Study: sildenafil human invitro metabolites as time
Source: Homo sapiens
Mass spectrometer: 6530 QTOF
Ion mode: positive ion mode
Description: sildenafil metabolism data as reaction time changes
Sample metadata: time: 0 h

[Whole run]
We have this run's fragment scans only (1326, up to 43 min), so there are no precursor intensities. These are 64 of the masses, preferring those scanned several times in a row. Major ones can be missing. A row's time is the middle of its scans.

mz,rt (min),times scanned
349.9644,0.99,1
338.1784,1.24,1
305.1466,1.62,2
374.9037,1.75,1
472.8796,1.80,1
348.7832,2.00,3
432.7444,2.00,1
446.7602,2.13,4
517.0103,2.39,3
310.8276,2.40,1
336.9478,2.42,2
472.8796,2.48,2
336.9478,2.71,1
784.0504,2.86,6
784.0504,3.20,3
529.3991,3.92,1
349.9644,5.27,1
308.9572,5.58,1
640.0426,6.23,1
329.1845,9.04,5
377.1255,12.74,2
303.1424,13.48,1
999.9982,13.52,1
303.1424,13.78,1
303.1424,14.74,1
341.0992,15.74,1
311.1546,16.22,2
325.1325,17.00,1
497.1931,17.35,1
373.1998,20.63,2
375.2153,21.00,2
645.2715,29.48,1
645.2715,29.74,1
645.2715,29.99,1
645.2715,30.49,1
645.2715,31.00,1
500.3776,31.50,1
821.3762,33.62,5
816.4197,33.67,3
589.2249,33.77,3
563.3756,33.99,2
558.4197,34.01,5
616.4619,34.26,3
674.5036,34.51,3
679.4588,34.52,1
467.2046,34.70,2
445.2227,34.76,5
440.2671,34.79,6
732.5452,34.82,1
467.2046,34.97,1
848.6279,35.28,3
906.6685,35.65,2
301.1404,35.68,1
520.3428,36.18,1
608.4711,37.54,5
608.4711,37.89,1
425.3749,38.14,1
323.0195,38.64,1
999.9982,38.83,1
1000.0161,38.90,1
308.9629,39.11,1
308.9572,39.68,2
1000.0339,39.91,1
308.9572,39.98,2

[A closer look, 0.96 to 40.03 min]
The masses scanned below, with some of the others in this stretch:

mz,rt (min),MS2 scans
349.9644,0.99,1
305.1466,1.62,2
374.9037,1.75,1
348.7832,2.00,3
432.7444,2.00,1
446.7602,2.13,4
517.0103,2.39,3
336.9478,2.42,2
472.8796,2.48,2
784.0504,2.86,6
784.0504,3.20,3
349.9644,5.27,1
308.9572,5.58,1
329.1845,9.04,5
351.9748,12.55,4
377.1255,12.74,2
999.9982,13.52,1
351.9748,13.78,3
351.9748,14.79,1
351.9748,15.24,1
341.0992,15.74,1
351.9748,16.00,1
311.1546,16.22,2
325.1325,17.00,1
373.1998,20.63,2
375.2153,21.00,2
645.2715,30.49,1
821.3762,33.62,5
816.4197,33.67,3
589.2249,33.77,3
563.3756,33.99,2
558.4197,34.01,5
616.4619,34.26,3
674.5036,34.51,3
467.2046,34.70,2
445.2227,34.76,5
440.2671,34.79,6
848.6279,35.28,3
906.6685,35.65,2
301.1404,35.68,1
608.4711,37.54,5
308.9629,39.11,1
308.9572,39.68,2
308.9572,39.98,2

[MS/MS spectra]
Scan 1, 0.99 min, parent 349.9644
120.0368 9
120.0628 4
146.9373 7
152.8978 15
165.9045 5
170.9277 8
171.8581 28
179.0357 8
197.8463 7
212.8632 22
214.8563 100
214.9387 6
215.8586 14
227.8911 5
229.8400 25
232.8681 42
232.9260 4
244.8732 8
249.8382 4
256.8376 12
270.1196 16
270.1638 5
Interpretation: Likely inorganic or metal-containing ion.

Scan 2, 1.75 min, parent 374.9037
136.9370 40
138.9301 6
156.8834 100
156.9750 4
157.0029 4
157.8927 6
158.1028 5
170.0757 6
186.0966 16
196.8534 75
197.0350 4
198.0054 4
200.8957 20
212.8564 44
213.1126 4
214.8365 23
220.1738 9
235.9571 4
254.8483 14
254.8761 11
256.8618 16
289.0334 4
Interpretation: Likely inorganic or metal-containing ion.

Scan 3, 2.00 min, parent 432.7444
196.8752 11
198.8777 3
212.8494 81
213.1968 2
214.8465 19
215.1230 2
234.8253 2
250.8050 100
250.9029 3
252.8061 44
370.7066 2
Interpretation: Likely inorganic or metal-containing ion.

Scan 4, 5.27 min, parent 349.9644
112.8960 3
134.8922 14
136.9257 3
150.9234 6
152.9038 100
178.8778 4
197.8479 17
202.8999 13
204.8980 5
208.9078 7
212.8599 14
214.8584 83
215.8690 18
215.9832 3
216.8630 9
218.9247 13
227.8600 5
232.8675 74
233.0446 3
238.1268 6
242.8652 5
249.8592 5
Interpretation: Likely inorganic or metal-containing ion.

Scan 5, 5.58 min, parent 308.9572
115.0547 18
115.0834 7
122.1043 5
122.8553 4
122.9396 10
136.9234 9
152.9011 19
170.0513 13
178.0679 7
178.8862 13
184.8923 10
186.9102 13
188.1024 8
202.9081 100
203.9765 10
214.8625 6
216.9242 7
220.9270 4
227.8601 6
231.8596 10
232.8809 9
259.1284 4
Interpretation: Likely inorganic or metal-containing ion.

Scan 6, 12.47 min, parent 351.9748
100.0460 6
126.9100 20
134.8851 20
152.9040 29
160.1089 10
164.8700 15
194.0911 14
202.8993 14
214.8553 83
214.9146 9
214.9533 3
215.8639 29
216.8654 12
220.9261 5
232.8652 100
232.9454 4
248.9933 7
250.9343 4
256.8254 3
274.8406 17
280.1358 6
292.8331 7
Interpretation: Likely inorganic or metal-containing ion.

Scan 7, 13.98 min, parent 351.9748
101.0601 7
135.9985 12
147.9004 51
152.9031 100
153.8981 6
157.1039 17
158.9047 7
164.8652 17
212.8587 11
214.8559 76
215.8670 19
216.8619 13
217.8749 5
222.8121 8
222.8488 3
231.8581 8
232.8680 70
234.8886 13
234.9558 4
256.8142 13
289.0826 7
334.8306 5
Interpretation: Likely inorganic or metal-containing ion.

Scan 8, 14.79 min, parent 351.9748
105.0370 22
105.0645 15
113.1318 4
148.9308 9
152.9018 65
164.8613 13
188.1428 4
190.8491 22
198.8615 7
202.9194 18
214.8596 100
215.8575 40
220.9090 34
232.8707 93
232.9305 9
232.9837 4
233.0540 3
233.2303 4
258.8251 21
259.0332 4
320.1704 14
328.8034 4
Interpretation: Likely inorganic or metal-containing ion.

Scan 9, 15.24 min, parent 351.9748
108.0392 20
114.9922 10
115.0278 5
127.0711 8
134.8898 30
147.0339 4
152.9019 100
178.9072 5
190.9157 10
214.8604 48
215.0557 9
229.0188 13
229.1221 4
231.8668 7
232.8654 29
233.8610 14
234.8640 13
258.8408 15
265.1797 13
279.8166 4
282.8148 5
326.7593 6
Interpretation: Likely inorganic or metal-containing ion.

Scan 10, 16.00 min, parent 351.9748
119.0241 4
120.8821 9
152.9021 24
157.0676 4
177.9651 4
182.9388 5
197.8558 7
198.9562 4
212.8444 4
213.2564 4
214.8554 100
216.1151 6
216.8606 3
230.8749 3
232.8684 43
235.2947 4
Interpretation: Likely inorganic or metal-containing ion.

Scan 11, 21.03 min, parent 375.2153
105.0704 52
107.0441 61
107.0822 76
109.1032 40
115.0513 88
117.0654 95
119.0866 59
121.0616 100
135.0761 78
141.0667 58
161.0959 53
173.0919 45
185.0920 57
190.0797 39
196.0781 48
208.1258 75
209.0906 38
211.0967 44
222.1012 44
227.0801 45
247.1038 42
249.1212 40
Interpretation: Composition C22H31O5+; not identified further. Much of the strong signal is not assigned to this ion.

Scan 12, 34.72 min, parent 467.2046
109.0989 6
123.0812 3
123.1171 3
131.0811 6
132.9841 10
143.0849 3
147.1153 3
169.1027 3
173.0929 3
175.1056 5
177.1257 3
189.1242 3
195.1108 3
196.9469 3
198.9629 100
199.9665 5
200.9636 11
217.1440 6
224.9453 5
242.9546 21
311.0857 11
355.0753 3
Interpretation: Ion formula probably C25H32NaO7+. This ion alone may not settle the call. Much of the strong signal is not assigned to this ion.

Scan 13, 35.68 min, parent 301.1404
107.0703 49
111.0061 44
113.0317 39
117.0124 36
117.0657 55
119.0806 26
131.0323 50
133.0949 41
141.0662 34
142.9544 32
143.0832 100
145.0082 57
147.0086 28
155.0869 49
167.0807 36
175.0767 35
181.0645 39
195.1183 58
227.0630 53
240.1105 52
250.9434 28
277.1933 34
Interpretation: Ion formula probably C16H22NaO4+.

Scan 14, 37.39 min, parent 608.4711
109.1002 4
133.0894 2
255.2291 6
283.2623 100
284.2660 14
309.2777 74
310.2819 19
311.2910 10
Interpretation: Likely formula C32H62O9 ([M+NH4]+, ion C32H66NO9+).

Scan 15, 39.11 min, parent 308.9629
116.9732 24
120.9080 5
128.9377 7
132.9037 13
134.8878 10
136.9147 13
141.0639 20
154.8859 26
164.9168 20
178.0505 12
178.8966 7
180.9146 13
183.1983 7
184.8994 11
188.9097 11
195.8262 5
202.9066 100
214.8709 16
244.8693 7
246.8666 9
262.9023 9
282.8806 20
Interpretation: Likely inorganic or metal-containing ion.

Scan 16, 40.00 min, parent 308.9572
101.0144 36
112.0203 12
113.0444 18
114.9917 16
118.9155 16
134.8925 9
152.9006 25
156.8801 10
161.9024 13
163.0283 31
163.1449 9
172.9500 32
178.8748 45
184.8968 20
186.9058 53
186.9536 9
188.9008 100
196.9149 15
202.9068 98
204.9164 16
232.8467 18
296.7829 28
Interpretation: Likely inorganic or metal-containing ion.

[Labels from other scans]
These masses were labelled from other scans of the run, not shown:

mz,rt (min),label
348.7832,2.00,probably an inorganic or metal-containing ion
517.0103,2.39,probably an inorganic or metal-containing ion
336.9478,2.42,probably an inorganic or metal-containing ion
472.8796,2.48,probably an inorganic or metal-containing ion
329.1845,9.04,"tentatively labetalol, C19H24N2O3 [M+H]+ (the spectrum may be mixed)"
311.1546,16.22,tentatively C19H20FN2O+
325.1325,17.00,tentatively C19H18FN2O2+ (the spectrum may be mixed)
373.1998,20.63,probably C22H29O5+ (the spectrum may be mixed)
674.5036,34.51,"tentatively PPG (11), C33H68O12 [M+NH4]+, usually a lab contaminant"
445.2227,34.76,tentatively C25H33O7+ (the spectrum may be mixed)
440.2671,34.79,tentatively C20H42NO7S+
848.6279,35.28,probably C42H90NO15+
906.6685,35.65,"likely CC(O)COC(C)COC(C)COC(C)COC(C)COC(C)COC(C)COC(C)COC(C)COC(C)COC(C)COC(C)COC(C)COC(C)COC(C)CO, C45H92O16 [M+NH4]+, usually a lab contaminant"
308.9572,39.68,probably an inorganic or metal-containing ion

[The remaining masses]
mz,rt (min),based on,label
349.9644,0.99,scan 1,probably an inorganic or metal-containing ion
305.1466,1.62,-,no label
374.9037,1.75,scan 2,probably an inorganic or metal-containing ion
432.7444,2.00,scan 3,probably an inorganic or metal-containing ion
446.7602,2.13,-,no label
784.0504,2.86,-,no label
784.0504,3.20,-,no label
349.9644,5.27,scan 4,probably an inorganic or metal-containing ion
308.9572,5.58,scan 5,probably an inorganic or metal-containing ion
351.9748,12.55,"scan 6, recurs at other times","probably an inorganic or metal-containing ion (perhaps background, or a peak's tail)"
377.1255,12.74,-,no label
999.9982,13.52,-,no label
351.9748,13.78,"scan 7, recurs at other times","probably an inorganic or metal-containing ion (perhaps background, or a peak's tail)"
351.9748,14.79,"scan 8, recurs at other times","probably an inorganic or metal-containing ion (perhaps background, or a peak's tail)"
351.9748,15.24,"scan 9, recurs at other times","probably an inorganic or metal-containing ion (perhaps background, or a peak's tail)"
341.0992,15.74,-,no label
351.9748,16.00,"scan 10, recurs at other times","probably an inorganic or metal-containing ion (perhaps background, or a peak's tail)"
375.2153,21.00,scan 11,probably C22H31O5+ (the spectrum may be mixed)
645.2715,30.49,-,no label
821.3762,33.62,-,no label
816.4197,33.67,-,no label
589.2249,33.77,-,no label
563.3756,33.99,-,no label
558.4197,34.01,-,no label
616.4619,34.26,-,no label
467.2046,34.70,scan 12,tentatively C25H32NaO7+ (the spectrum may be mixed)
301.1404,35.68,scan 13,tentatively C16H22NaO4+
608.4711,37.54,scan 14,probably C32H62O9 [M+NH4]+
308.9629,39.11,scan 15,probably an inorganic or metal-containing ion
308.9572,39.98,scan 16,probably an inorganic or metal-containing ion